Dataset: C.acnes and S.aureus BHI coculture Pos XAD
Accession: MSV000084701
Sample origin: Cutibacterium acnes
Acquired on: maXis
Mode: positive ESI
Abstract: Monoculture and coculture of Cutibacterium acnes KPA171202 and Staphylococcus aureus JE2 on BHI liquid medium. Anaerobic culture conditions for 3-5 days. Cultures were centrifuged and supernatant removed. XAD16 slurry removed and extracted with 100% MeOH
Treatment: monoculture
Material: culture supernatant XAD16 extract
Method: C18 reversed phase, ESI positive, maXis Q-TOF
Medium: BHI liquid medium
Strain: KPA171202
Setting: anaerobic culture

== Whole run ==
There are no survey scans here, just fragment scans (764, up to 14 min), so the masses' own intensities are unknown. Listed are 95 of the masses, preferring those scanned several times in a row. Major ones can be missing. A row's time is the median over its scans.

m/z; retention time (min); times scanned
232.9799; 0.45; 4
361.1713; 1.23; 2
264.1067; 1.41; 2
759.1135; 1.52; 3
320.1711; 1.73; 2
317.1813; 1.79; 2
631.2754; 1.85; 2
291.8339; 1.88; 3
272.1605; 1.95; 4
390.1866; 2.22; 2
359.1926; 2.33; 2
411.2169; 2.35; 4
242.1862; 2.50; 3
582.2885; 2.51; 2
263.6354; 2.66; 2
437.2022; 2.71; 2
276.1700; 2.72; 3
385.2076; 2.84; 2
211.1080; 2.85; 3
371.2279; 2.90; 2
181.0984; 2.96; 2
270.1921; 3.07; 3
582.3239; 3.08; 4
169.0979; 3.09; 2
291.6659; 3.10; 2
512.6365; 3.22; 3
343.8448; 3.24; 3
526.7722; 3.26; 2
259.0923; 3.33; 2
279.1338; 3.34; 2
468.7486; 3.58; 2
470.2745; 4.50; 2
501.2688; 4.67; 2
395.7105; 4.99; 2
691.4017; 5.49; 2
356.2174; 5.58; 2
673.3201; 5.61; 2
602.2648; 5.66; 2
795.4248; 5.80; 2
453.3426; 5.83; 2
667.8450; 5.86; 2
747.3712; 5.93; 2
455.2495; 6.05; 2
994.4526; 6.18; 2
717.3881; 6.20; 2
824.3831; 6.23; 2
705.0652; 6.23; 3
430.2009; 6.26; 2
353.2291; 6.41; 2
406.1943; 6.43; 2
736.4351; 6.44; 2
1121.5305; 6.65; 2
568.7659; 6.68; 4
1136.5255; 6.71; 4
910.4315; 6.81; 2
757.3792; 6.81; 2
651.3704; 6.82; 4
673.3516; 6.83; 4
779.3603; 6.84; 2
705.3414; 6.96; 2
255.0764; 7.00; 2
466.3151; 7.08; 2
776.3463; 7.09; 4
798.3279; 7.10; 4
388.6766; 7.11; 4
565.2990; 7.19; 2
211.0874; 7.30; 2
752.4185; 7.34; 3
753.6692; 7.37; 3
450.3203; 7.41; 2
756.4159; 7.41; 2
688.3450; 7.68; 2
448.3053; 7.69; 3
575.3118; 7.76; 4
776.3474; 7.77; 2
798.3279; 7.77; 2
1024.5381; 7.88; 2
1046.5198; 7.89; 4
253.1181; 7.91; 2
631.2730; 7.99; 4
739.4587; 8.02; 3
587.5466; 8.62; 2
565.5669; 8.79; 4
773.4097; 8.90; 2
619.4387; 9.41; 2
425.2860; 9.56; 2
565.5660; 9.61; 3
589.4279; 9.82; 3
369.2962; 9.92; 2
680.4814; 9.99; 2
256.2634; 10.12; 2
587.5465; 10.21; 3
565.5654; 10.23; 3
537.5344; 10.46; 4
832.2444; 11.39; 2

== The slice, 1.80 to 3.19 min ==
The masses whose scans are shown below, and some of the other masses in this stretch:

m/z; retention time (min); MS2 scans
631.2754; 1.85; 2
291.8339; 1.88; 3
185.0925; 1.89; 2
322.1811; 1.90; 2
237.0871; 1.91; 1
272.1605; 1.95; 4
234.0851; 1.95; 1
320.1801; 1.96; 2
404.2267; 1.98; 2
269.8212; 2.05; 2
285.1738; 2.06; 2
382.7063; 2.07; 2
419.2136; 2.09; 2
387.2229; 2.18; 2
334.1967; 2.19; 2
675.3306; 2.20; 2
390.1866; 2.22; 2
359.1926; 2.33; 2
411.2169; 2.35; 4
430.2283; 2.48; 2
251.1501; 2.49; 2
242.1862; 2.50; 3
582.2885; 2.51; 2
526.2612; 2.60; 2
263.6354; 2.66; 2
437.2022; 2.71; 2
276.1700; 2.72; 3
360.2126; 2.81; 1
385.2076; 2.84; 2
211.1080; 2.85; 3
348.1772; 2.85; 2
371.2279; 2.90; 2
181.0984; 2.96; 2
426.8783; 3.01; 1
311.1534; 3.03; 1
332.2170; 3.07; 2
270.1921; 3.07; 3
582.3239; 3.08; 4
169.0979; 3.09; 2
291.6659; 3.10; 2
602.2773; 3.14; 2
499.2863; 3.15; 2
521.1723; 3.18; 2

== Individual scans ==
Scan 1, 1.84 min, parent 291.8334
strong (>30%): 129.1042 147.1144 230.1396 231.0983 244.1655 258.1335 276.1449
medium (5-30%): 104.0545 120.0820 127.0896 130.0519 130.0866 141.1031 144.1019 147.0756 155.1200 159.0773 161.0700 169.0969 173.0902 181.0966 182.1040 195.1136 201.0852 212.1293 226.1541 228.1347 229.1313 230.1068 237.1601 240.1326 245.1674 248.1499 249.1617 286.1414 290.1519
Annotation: Formula: undetermined. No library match.

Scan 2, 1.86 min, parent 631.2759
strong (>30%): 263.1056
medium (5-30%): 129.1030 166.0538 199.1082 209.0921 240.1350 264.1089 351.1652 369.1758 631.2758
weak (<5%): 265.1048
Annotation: Ion C26H43N6O10S+, likely [M+H]+ of C26H42N6O10S; structure open.
Structure candidates for C26H42N6O10S [M+H]+, most likely first: CS(=O)CCC(NC(=O)C1CCCN1C(=O)C(CCC(=O)O)NC(=O)C(CCCCN)NC(=O)C1CCC(=O)N1)C(=O)O (in silico) (23%); not listed (77%)
Peaks: 129.1030: C6H13N2O+; 199.1082: C9H15N2O3+; 240.1350: C11H18N3O3+; 631.2758: precursor

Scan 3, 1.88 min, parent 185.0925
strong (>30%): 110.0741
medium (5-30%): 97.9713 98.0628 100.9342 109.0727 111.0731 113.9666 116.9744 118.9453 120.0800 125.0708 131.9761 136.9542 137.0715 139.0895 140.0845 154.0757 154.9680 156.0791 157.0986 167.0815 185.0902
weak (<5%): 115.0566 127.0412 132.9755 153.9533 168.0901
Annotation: Ion C8H13N2O3+, likely [M+H]+ of C8H12N2O3; structure open. A better scan would help confirm this.
Peaks: 125.0708: C6H9N2O+ loss of C2H4O2; 137.0715: C7H9N2O+ loss of CH4O2; 157.0986: C7H13N2O2+ loss of CO

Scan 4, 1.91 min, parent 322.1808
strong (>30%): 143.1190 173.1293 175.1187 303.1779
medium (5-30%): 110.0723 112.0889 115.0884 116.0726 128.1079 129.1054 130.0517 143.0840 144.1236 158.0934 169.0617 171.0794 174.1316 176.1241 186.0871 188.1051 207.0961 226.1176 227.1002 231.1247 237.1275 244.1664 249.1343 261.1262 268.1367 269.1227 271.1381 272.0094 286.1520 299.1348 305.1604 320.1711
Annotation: By mass alone: 130.0517 C5H8NO3+, 115.0884 C5H11N2O+. Formula: undetermined. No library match.

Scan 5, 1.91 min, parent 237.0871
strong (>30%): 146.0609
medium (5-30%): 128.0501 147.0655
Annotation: Ion C11H13N2O4+, likely [M+H]+ of C11H12N2O4; structure open.
Structure candidates for C11H12N2O4 [M+H]+, most likely first: 3-(3-hydroxy-2-oxo-2,3-dihydro-1H-indol-3-yl)-alanine, NC(CC1(O)C(=O)Nc2ccccc21)C(=O)O (22%); Formylkynurenine, NC(CC(=O)c1ccccc1NC=O)C(=O)O (11%); not listed (67%)
Peaks: 128.0501: C9H6N+; 146.0609: C9H8NO+ loss of C2H5NO3

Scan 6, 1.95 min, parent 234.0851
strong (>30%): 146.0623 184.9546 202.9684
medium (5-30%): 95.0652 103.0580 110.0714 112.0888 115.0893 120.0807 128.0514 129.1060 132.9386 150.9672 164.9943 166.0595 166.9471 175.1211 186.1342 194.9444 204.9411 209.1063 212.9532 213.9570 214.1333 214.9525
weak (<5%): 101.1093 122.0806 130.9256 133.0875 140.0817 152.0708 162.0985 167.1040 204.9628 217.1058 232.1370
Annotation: Composition C9H13N3NaO3+; not identified further. This ion alone may not settle the call. Some main peaks are unassigned, so the spectrum may be mixed.

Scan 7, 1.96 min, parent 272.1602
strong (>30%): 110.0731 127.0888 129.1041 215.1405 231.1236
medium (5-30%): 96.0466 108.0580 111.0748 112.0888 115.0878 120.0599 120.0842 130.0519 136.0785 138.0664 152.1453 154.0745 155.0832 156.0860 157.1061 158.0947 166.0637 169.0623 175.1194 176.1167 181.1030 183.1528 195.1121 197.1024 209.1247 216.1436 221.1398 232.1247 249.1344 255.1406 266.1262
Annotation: Ion C12H22N3O4+, likely [M+H]+ of C12H21N3O4; structure open.
Structure candidates for C12H21N3O4 [M+H]+, most likely first: Gly-Pro-Val, CC(C)C(NC(=O)C1CCCN1C(=O)CN)C(=O)O (29%); not listed (71%)
Peaks: 115.0878: C5H11N2O+; 129.1041: C6H13N2O+; 138.0664: C6H8N3O+; 152.1453: C10H18N+; 155.0832: C7H11N2O2+; 166.0637: C9H10O3+•; 169.0623: C7H9N2O3+; 215.1405: C10H19N2O3+ loss of C2H3NO

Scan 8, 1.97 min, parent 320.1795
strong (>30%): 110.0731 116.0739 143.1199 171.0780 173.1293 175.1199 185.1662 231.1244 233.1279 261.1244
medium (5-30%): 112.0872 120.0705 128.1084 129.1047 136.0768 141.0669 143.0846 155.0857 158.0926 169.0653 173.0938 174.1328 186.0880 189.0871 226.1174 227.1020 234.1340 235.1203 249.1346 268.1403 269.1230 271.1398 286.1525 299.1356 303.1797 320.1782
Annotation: By mass alone: 128.1084 C7H14NO+, 112.0872 C5H10N3+. Formula: undetermined. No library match.

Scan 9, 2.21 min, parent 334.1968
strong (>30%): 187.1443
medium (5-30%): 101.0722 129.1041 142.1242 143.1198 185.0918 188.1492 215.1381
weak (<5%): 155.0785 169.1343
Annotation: Ion C14H28N3O6+, likely [M+H]+ of C14H27N3O6; structure open. Class: Polypeptides.
Structure candidates for C14H27N3O6 [M+H]+, most likely first: Leu-Thr-Thr, CC(C)CC(N)C(=O)NC(C(=O)NC(C(=O)O)C(C)O)C(C)O (10%); Ile-Thr-Thr, CCC(C)C(N)C(=O)NC(C(=O)NC(C(=O)O)C(C)O)C(C)O (4%); Thr-Ile-Thr, CCC(C)C(NC(=O)C(N)C(C)O)C(=O)NC(C(=O)O)C(C)O (4%); not listed (82%)
Peaks: 101.0722: C4H9N2O+; 129.1041: C6H13N2O+; 142.1242: C8H16NO+; 143.1198: C7H15N2O+; 169.1343: C9H17N2O+; 187.1443: C9H19N2O2+

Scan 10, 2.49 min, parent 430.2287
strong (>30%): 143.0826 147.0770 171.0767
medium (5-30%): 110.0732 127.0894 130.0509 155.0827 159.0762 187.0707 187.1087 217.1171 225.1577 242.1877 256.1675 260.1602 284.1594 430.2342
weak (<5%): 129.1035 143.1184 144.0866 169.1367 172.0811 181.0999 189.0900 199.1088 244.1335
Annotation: Ion C18H32N5O7+, likely [M+H]+ of C18H31N5O7; structure open.
Peaks: 129.1035: C6H13N2O+; 130.0509: C5H8NO3+; 143.0826: C6H11N2O2+; 143.1184: C7H15N2O+; 147.0770: C5H11N2O3+; 155.0827: C7H11N2O2+; 171.0767: C7H11N2O3+; 187.1087: C8H15N2O3+; 199.1088: C9H15N2O3+; 225.1577: C7H21N4O4+; 242.1877: C12H24N3O2+; 244.1335: C15H18NO2+; 256.1675: C12H22N3O3+; 284.1594: C8H22N5O6+; 430.2342: precursor

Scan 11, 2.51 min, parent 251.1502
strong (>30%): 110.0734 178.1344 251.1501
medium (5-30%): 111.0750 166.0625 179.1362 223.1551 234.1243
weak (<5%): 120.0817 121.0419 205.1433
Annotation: Composition C12H19N4O2+; not identified further.
Peaks: 120.0817: C8H10N+; 166.0625: C7H8N3O2+ loss of C5H11N; 178.1344: C10H16N3+ loss of C2H3NO2; 234.1243: C12H16N3O2+ loss of NH3; 251.1501: precursor

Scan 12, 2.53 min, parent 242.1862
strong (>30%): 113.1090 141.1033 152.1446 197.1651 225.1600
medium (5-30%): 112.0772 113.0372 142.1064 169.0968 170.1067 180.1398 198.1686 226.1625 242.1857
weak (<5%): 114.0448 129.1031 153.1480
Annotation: Ion C12H24N3O2+, likely [M+H]+ of C12H23N3O2; structure open.
Structure candidates for C12H23N3O2 [M+H]+, most likely first: 3-(4-aminobutyl)-6-(2-methylpropyl)piperazine-2,5-dione, CC(C)CC1NC(=O)C(CCCCN)NC1=O (25%); 3-(4-aminobutyl)-6-[(2S)-butan-2-yl]piperazine-2,5-dione, CCC(C)C1NC(=O)C(CCCCN)NC1=O (in silico) (6%); not listed (69%)
Peaks: 112.0772: C6H10NO+; 113.1090: C6H13N2+; 129.1031: C6H13N2O+; 141.1033: C7H13N2O+; 152.1446: C10H18N+ loss of C2H6N2O2; 180.1398: C11H18NO+ loss of CH6N2O; 197.1651: C11H21N2O+ loss of CH3NO; 225.1600: C12H21N2O2+ loss of NH3; 242.1857: precursor

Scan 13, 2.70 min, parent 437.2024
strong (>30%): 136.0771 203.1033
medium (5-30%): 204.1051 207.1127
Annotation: Ion C20H29N4O7+, likely [M+H]+ of C20H28N4O7; structure open. Class: Polypeptides.
Structure candidates for C20H28N4O7 [M+H]+, most likely first: CC(N)C(=O)NC(Cc1ccc(O)cc1)C(=O)N1CCCC1C(=O)NC(CO)C(=O)O (in silico) (21%); not listed (79%)
Peaks: 136.0771: C8H10NO+; 203.1033: C8H15N2O4+

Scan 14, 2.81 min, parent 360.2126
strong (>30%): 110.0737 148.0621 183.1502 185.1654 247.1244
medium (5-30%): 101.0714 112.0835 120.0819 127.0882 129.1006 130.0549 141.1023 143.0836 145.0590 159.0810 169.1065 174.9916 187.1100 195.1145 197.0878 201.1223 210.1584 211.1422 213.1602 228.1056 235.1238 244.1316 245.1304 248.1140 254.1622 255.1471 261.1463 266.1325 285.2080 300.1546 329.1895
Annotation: Ion C16H30N3O6+, likely [M+H]+ of C16H29N3O6; structure open. A better scan would help confirm this.
Peaks: 101.0714: C4H9N2O+; 120.0819: C8H10N+; 127.0882: C6H11N2O+; 141.1023: C7H13N2O+; 148.0621: C5H10NO4+; 159.0810: C11H11O+; 183.1502: C10H19N2O+; 185.1654: C10H21N2O+; 187.1100: C8H15N2O3+; 195.1145: C10H15N2O2+; 213.1602: C11H21N2O2+; 244.1316: C10H18N3O4+; 245.1304: C14H17N2O2+; 248.1140: C10H18NO6+; 254.1622: C10H24NO6+; 255.1471: C13H21NO4+•; 261.1463: C11H21N2O5+ loss of C5H9NO

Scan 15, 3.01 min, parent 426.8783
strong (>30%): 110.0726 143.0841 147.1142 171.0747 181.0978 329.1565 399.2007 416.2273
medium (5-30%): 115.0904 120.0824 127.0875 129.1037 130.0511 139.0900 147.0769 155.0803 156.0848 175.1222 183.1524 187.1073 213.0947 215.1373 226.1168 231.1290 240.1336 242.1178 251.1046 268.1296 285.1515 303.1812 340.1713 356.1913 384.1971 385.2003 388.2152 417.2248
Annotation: By mass alone: 147.0769 C5H11N2O3+, 130.0511 C5H8NO3+, 129.1037 C6H13N2O+, 120.0824 C8H10N+. Commonly read as 120.0824 (phenylalanine immonium), though other structures fit. Formula: undetermined. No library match.

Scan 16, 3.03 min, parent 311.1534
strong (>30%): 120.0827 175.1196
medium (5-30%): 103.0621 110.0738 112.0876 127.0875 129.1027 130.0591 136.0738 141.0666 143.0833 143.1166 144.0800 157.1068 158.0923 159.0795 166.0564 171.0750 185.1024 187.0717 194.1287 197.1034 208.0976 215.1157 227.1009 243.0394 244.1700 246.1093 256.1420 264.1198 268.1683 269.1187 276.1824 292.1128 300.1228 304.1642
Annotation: By mass alone: 141.0666 C6H9N2O2+. Formula: undetermined. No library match.

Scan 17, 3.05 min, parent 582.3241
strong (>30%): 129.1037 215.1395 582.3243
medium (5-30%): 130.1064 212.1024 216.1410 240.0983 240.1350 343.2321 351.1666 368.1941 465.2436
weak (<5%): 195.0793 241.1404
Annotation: Ion C26H44N7O8+, likely [M+H]+ of C26H43N7O8; structure open. Class: Polypeptides.
Peaks: 129.1037: C6H13N2O+; 240.1350: C11H18N3O3+; 343.2321: C11H31N6O6+; 368.1941: C16H26N5O5+; 582.3243: precursor

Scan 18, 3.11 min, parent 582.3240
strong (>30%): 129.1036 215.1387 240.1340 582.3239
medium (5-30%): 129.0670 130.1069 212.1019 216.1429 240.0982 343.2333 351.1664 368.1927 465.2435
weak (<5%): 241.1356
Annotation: Ion C26H44N7O8+, likely [M+H]+ of C26H43N7O8; structure open. Class: Polypeptides.
Peaks: 129.0670: C5H9N2O2+; 129.1036: C6H13N2O+; 343.2333: C11H31N6O6+; 582.3239: precursor

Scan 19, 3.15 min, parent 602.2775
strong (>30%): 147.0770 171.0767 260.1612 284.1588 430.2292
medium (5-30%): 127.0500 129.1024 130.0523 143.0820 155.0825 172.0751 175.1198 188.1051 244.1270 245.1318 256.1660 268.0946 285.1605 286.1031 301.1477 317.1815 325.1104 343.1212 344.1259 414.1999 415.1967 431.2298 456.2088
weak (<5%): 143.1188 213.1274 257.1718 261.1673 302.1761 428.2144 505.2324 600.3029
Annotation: Ion C24H40N7O11+, likely [M+H]+ of C24H39N7O11; structure open. Class: Carboxylic acids and derivatives.
Peaks: 129.1024: C6H13N2O+; 143.0820: C6H11N2O2+; 143.1188: C7H15N2O+; 147.0770: C5H11N2O3+; 155.0825: C7H11N2O2+; 171.0767: C7H11N2O3+; 175.1198: C6H15N4O2+; 188.1051: C7H14N3O3+; 244.1270: C5H18N5O6+; 284.1588: C8H22N5O6+; 317.1815: C8H25N6O7+; 343.1212: C8H19N6O9+; 456.2088: C14H30N7O10+

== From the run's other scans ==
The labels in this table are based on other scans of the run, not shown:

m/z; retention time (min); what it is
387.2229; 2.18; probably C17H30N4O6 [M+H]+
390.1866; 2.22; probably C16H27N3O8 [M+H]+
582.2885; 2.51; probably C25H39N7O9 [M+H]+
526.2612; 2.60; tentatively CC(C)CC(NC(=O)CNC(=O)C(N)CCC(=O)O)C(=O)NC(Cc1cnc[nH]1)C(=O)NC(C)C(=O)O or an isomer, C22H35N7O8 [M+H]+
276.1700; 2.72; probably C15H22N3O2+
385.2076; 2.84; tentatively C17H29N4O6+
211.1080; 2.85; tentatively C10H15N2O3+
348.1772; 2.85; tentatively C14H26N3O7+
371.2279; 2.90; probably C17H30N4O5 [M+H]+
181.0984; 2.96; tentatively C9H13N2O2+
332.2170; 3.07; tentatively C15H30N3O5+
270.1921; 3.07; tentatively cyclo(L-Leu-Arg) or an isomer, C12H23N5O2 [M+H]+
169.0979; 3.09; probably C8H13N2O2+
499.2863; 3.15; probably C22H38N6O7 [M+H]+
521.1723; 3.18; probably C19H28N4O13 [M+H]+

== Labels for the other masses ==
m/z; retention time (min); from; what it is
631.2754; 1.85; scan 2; probably C26H42N6O10S [M+H]+
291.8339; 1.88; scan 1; not assigned
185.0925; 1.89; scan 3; probably C8H12N2O3 [M+H]+
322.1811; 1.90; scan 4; not assigned
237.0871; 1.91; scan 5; probably C11H12N2O4 [M+H]+
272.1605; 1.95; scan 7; probably C12H21N3O4 [M+H]+
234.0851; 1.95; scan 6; probably C9H13N3NaO3+ (the spectrum may be mixed)
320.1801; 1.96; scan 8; not assigned
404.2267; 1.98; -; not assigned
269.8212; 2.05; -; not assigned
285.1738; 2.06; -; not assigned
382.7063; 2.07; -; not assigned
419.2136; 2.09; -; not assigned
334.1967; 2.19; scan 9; probably C14H27N3O6 [M+H]+
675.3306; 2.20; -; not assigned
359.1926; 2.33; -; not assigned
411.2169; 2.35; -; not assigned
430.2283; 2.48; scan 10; probably C18H31N5O7 [M+H]+
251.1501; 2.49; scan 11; C12H19N4O2+
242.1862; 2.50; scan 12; probably C12H23N3O2 [M+H]+
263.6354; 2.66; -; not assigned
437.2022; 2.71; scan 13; probably C20H28N4O7 [M+H]+
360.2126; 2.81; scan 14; probably C16H29N3O6 [M+H]+
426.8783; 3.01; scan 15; not assigned
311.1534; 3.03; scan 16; not assigned
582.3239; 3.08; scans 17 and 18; probably C26H43N7O8 [M+H]+
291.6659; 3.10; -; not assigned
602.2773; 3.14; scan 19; probably C24H39N7O11 [M+H]+